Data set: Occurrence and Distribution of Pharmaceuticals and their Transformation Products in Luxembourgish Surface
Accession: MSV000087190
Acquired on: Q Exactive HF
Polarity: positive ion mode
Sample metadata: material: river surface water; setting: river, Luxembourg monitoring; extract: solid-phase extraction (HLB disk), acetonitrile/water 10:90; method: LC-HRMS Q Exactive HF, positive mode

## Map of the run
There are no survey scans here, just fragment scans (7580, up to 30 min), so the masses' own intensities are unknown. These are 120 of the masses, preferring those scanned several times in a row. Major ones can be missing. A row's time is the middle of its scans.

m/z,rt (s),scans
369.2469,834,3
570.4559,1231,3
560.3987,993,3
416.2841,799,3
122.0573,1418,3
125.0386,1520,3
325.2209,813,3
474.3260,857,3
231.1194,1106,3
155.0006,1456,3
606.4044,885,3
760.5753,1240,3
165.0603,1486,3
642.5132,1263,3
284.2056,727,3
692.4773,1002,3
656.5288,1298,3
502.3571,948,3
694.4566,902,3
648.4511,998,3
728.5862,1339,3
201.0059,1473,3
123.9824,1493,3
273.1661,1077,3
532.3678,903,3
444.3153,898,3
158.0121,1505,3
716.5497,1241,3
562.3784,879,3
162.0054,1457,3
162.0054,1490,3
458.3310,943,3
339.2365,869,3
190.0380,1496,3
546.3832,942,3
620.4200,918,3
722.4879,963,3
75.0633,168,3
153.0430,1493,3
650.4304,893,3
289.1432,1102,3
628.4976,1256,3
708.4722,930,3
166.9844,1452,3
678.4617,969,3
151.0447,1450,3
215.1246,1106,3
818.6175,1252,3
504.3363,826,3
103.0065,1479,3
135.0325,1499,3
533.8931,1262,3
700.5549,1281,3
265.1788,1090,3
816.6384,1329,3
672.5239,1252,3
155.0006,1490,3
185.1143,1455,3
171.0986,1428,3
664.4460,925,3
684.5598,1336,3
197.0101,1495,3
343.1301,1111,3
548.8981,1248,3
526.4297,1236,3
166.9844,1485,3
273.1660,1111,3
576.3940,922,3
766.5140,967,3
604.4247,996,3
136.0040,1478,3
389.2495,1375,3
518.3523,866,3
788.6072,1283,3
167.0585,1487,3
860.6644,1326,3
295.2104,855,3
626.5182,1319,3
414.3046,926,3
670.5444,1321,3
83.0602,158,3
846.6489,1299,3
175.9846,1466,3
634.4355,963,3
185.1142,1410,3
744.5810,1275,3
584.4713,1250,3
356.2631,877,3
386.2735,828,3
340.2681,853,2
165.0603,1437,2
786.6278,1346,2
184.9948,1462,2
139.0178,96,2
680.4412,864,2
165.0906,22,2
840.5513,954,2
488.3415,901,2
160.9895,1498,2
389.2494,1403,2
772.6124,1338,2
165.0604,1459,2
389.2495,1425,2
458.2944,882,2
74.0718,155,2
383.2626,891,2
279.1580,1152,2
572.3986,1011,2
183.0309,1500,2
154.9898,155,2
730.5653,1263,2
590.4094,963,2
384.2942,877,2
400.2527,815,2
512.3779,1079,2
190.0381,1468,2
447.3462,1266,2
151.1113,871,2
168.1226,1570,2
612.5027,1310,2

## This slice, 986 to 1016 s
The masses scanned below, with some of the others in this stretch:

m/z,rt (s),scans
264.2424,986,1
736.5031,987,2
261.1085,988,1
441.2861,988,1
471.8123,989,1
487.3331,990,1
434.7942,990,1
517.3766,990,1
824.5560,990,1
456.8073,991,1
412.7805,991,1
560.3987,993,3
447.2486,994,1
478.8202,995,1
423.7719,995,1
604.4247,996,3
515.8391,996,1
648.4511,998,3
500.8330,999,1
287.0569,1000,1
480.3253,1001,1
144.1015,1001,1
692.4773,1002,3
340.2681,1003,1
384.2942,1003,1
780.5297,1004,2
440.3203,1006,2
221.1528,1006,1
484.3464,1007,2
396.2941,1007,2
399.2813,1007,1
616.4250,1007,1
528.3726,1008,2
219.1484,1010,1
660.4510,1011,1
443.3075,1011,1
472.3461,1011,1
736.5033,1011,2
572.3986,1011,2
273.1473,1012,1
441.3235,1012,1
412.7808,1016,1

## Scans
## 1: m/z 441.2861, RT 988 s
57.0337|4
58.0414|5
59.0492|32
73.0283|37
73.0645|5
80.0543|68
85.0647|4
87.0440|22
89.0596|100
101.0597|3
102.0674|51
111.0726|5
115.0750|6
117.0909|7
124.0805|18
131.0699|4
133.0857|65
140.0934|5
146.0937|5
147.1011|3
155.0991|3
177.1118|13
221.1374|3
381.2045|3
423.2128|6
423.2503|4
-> Fragments with one fitting formula: 89.0596 C4H9O2+, 87.0440 C4H7O2+, 73.0283 C3H5O2+, 59.0492 C3H7O+.

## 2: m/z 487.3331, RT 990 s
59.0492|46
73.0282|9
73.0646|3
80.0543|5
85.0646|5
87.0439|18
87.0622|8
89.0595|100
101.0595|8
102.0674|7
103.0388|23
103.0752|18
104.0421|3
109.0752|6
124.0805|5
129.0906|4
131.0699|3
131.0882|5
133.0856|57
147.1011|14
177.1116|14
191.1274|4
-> Fragments with one fitting formula: 109.0752 C6H9N2+, 103.0388 C4H7O3+, 89.0595 C4H9O2+, 87.0439 C4H7O2+, 73.0282 C3H5O2+, 59.0492 C3H7O+.

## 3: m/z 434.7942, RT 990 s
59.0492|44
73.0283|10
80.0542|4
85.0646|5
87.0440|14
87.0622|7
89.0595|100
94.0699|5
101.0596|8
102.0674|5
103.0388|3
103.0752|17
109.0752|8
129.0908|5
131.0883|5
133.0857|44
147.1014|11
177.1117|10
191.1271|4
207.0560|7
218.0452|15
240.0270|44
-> Fragments with one fitting formula: 109.0752 C6H9N2+, 89.0595 C4H9O2+, 87.0440 C4H7O2+, 73.0283 C3H5O2+, 59.0492 C3H7O+.

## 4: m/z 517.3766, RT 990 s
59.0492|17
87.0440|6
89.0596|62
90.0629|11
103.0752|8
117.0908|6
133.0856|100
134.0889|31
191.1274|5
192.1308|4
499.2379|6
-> C24H54NO10+; most likely C24H50O10 as [M+NH4]+. No structure assigned. The selected precursor is its M+1 isotope peak.

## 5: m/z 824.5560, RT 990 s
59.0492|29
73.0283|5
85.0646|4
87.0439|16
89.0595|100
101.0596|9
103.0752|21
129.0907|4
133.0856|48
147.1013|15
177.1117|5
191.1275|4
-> Fragments with one fitting formula: 89.0595 C4H9O2+, 87.0439 C4H7O2+, 59.0492 C3H7O+.

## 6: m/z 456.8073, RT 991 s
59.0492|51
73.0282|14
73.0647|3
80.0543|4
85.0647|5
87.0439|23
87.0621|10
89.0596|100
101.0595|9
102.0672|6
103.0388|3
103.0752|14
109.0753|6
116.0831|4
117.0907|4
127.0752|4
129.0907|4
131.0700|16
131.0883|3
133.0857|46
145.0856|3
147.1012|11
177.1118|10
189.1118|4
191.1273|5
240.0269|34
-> Fragments with one fitting formula: 109.0753 C6H9N2+, 89.0596 C4H9O2+, 87.0439 C4H7O2+, 73.0282 C3H5O2+, 59.0492 C3H7O+.

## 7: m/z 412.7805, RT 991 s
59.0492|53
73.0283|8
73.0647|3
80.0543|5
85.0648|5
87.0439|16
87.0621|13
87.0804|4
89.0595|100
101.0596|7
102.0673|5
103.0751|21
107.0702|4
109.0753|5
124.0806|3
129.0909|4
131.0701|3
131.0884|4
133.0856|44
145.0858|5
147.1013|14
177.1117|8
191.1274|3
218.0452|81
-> Fragments with one fitting formula: 89.0595 C4H9O2+, 87.0439 C4H7O2+, 73.0283 C3H5O2+, 59.0492 C3H7O+.

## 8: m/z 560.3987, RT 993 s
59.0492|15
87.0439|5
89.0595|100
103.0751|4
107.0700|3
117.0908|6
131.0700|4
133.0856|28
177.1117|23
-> C26H58NO11+; most likely C26H54O11 as [M+NH4]+. No structure assigned. Class: Organooxygen compounds.
Peak formulas, by exact mass: m/z 59.0492 C3H7O+; m/z 87.0439 C4H7O2+; m/z 89.0595 C4H9O2+; m/z 117.0908 C6H13O2+; m/z 133.0856 C6H13O3+; m/z 177.1117 C8H17O4+
Candidates for C26H54O11 [M+NH4]+, with the chance of each: CC(CO)OCC(C)OCC(C)OCC(C)OCC(C)OCC(C)OCCOCCOCCOCCO (in silico): 0.09; CC(O)COC(C)COC(C)COC(C)COC(C)COC(C)COCCOCCOCCOCCO (in silico): 0.04; something else: 0.87

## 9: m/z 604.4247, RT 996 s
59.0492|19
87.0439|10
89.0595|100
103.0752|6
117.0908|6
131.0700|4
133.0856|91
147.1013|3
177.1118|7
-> C28H62NO12+; most likely C28H58O12 as [M+NH4]+. No structure assigned. Class: Organooxygen compounds.
Peak formulas, by exact mass: m/z 59.0492 C3H7O+; m/z 87.0439 C4H7O2+; m/z 89.0595 C4H9O2+; m/z 103.0752 C5H11O2+; m/z 117.0908 C6H13O2+; m/z 133.0856 C6H13O3+; m/z 177.1118 C8H17O4+
Candidates for C28H58O12 [M+NH4]+, with the chance of each: CC(CO)OCC(C)OCC(C)OCC(C)OCC(C)OCC(C)OCCOCCOCCOCCOCCO (in silico): 0.09; CC(O)COC(C)COC(C)COC(C)COC(C)COC(C)COCCOCCOCCOCCOCCO (in silico): 0.04; something else: 0.87

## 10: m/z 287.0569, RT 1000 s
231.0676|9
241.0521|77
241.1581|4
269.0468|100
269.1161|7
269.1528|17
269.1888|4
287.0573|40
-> Composition C15H12ClN2O2+; not identified further.
Peak formulas, by exact mass: m/z 231.0676 C13H12ClN2+; m/z 241.0521 C14H10ClN2+; m/z 269.0468 C15H10ClN2O+; m/z 287.0573 C15H12ClN2O2+ (precursor)

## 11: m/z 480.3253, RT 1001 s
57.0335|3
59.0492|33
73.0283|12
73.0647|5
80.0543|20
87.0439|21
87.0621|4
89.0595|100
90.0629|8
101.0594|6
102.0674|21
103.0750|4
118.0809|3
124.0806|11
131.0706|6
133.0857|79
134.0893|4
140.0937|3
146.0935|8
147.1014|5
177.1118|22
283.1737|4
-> Fragments with one fitting formula: 131.0706 C6H11O3+, 89.0595 C4H9O2+, 87.0439 C4H7O2+, 73.0283 C3H5O2+, 59.0492 C3H7O+.

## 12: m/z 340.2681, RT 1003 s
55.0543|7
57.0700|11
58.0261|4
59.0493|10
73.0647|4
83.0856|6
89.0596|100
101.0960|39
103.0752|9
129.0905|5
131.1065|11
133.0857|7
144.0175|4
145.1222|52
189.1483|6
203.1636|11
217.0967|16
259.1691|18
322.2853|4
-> C16H38NO6+; most likely C16H34O6 as [M+NH4]+. No structure assigned. Class: Organooxygen compounds.
Peak formulas, by exact mass: m/z 55.0543 C4H7+; m/z 57.0700 C4H9+; m/z 59.0493 C3H7O+; m/z 83.0856 C6H11+; m/z 89.0596 C4H9O2+; m/z 101.0960 C6H13O+; m/z 103.0752 C5H11O2+; m/z 129.0905 C7H13O2+; m/z 131.1065 C7H15O2+; m/z 133.0857 C6H13O3+; m/z 145.1222 C8H17O2+

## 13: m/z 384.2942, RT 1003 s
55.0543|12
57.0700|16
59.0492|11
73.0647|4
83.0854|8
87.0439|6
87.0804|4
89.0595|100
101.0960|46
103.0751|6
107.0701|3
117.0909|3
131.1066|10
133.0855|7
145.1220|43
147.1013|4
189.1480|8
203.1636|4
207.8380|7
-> C18H42NO7+; most likely C18H38O7 as [M+NH4]+. No structure assigned. Class: Organooxygen compounds.
Peak formulas, by exact mass: m/z 55.0543 C4H7+; m/z 57.0700 C4H9+; m/z 59.0492 C3H7O+; m/z 83.0854 C6H11+; m/z 87.0439 C4H7O2+; m/z 87.0804 C5H11O+; m/z 89.0595 C4H9O2+; m/z 101.0960 C6H13O+; m/z 103.0751 C5H11O2+; m/z 131.1066 C7H15O2+; m/z 133.0855 C6H13O3+; m/z 145.1220 C8H17O2+; m/z 189.1480 C10H21O3+; m/z 203.1636 C11H23O3+

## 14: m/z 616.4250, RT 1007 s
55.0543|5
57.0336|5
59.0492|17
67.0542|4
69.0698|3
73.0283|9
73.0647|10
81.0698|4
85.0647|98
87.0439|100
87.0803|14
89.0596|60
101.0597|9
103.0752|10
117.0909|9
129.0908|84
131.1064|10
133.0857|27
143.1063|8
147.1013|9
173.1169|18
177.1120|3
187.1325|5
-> C29H62NO12+; most likely C29H58O12 as [M+NH4]+. No structure assigned.
Peak formulas, by exact mass: m/z 55.0543 C4H7+; m/z 57.0336 C3H5O+; m/z 59.0492 C3H7O+; m/z 73.0283 C3H5O2+; m/z 73.0647 C4H9O+; m/z 81.0698 C6H9+; m/z 85.0647 C5H9O+; m/z 87.0439 C4H7O2+; m/z 87.0803 C5H11O+; m/z 89.0596 C4H9O2+; m/z 101.0597 C5H9O2+; m/z 103.0752 C5H11O2+; m/z 117.0909 C6H13O2+; m/z 129.0908 C7H13O2+; m/z 131.1064 C7H15O2+; m/z 133.0857 C6H13O3+; m/z 143.1063 C8H15O2+; m/z 147.1013 C7H15O3+; m/z 173.1169 C9H17O3+; m/z 187.1325 C10H19O3+
Candidates for C29H58O12 [M+NH4]+, with the chance of each: C=CCOCCOCCOCCOCCOCCOCCOCCOCCOCCOCCOCCOCCCC: 0.12; something else: 0.88

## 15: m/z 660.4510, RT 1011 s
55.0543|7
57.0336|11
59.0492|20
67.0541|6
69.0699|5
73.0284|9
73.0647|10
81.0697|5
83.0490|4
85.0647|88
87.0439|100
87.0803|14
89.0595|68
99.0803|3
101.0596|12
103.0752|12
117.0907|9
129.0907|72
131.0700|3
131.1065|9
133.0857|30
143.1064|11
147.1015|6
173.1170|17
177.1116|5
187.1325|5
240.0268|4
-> C31H66NO13+; most likely C31H62O13 as [M+NH4]+. No structure assigned.
Peak formulas, by exact mass: m/z 55.0543 C4H7+; m/z 57.0336 C3H5O+; m/z 59.0492 C3H7O+; m/z 67.0541 C5H7+; m/z 69.0699 C5H9+; m/z 73.0284 C3H5O2+; m/z 73.0647 C4H9O+; m/z 81.0697 C6H9+; m/z 85.0647 C5H9O+; m/z 87.0439 C4H7O2+; m/z 87.0803 C5H11O+; m/z 89.0595 C4H9O2+; m/z 101.0596 C5H9O2+; m/z 103.0752 C5H11O2+; m/z 117.0907 C6H13O2+; m/z 129.0907 C7H13O2+; m/z 131.1065 C7H15O2+; m/z 133.0857 C6H13O3+; m/z 143.1064 C8H15O2+; m/z 147.1015 C7H15O3+; m/z 173.1170 C9H17O3+; m/z 177.1116 C8H17O4+; m/z 187.1325 C10H19O3+
Candidates for C31H62O13 [M+NH4]+, with the chance of each: C=CCOCCOCCOCCOCCOCCOCCOCCOCCOCCOCCOCCOCCOCCCC: 0.26; something else: 0.74

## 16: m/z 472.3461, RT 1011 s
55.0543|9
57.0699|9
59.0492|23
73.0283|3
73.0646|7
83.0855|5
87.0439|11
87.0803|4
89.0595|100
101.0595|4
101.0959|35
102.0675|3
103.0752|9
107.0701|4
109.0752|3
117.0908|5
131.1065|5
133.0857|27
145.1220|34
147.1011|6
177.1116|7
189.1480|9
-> C22H50NO9+; most likely C22H46O9 as [M+NH4]+. No structure assigned. Class: Organooxygen compounds.
Peak formulas, by exact mass: m/z 55.0543 C4H7+; m/z 57.0699 C4H9+; m/z 59.0492 C3H7O+; m/z 73.0646 C4H9O+; m/z 83.0855 C6H11+; m/z 87.0439 C4H7O2+; m/z 89.0595 C4H9O2+; m/z 101.0959 C6H13O+; m/z 103.0752 C5H11O2+; m/z 107.0701 C4H11O3+; m/z 117.0908 C6H13O2+; m/z 131.1065 C7H15O2+; m/z 133.0857 C6H13O3+; m/z 145.1220 C8H17O2+; m/z 147.1011 C7H15O3+; m/z 177.1116 C8H17O4+; m/z 189.1480 C10H21O3+

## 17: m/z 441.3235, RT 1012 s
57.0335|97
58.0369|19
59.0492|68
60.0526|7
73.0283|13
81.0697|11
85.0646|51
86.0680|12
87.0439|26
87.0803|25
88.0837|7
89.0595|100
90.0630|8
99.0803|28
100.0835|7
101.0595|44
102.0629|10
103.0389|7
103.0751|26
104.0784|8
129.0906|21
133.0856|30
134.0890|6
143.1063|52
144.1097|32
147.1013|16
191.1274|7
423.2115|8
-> C21H46NO8+; most likely C21H42O8 as [M+NH4]+. No structure assigned. The selected precursor is its M+1 isotope peak.

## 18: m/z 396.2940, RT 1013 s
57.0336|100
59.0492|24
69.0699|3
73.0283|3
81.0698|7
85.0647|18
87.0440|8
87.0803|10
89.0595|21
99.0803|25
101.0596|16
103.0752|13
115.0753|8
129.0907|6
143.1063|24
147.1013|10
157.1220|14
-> C19H42NO7+; most likely C19H38O7 as [M+NH4]+. No structure assigned.
Peak formulas, by exact mass: m/z 57.0336 C3H5O+; m/z 59.0492 C3H7O+; m/z 81.0698 C6H9+; m/z 85.0647 C5H9O+; m/z 87.0440 C4H7O2+; m/z 87.0803 C5H11O+; m/z 89.0595 C4H9O2+; m/z 99.0803 C6H11O+; m/z 101.0596 C5H9O2+; m/z 103.0752 C5H11O2+; m/z 115.0753 C6H11O2+; m/z 129.0907 C7H13O2+; m/z 143.1063 C8H15O2+; m/z 147.1013 C7H15O3+; m/z 157.1220 C9H17O2+

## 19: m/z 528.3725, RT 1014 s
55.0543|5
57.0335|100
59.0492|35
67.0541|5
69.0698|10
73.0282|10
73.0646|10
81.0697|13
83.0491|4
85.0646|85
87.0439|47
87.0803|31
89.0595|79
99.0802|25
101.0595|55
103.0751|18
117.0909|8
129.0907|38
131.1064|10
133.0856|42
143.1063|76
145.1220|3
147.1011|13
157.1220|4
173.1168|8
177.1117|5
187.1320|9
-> C25H54NO10+; most likely C25H50O10 as [M+NH4]+. No structure assigned.
Peak formulas, by exact mass: m/z 55.0543 C4H7+; m/z 57.0335 C3H5O+; m/z 59.0492 C3H7O+; m/z 67.0541 C5H7+; m/z 69.0698 C5H9+; m/z 73.0282 C3H5O2+; m/z 73.0646 C4H9O+; m/z 81.0697 C6H9+; m/z 85.0646 C5H9O+; m/z 87.0439 C4H7O2+; m/z 87.0803 C5H11O+; m/z 89.0595 C4H9O2+; m/z 99.0802 C6H11O+; m/z 101.0595 C5H9O2+; m/z 103.0751 C5H11O2+; m/z 117.0909 C6H13O2+; m/z 129.0907 C7H13O2+; m/z 131.1064 C7H15O2+; m/z 133.0856 C6H13O3+; m/z 143.1063 C8H15O2+; m/z 147.1011 C7H15O3+; m/z 173.1168 C9H17O3+; m/z 177.1117 C8H17O4+; m/z 187.1320 C10H19O3+
Candidates for C25H50O10 [M+NH4]+, with the chance of each: C=CCOCCOCCOCCOCCOCCOCCOCCOCCOCCOCCCC: 0.21; something else: 0.79

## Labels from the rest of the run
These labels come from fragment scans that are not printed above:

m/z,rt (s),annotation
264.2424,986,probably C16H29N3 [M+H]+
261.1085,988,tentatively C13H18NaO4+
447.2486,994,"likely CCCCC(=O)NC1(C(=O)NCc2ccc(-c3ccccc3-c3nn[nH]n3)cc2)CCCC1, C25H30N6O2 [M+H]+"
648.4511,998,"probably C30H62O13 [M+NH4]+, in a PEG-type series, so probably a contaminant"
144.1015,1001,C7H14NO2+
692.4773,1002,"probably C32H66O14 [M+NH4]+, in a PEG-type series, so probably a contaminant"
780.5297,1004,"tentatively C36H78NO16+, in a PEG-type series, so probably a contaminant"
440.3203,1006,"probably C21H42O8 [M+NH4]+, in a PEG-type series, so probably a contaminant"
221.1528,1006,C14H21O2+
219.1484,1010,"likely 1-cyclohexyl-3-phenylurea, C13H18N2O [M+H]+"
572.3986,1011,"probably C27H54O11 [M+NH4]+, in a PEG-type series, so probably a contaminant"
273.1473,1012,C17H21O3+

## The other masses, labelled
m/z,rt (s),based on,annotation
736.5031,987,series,"probably a PEG-type polymer or detergent, in a series with steps of C2H4O"
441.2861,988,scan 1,unknown
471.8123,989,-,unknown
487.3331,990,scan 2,unknown
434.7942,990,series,"probably a PEG-type polymer or detergent, in a series with steps of C2H4O"
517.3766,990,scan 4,perhaps an isotope peak of C24H54NO10+
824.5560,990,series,"probably a PEG-type polymer or detergent, in a series with steps of C2H4O"
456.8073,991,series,"probably a PEG-type polymer or detergent, in a series with steps of C2H4O"
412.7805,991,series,"probably a PEG-type polymer or detergent, in a series with steps of C2H4O"
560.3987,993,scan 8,"probably C26H54O11 [M+NH4]+, in a PEG-type series, so probably a contaminant"
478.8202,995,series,"probably a PEG-type polymer or detergent, in a series with steps of C2H4O"
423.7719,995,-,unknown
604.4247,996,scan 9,"probably C28H58O12 [M+NH4]+, in a PEG-type series, so probably a contaminant"
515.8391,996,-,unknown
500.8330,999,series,"probably a PEG-type polymer or detergent, in a series with steps of C2H4O"
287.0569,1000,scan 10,C15H12ClN2O2+
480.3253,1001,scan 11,unknown
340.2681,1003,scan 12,"probably C16H34O6 [M+NH4]+, in a PEG-type series, so probably a contaminant"
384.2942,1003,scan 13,"probably C18H38O7 [M+NH4]+, in a PEG-type series, so probably a contaminant"
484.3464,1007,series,"probably a PEG-type polymer or detergent, in a series with steps of C2H4O"
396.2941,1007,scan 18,"probably C19H38O7 [M+NH4]+, in a PEG-type series, so probably a contaminant"
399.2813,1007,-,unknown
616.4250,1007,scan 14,"probably C29H58O12 [M+NH4]+, in a PEG-type series, so probably a contaminant"
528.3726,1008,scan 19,"probably C25H50O10 [M+NH4]+, in a PEG-type series, so probably a contaminant"
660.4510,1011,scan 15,"probably C31H62O13 [M+NH4]+, in a PEG-type series, so probably a contaminant"
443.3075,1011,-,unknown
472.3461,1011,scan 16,"probably C22H46O9 [M+NH4]+, in a PEG-type series, so probably a contaminant"
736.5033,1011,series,"probably a PEG-type polymer or detergent, in a series with steps of C2H4O"
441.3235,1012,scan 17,perhaps an isotope peak of C21H46NO8+
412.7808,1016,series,"probably a PEG-type polymer or detergent, in a series with steps of C2H4O"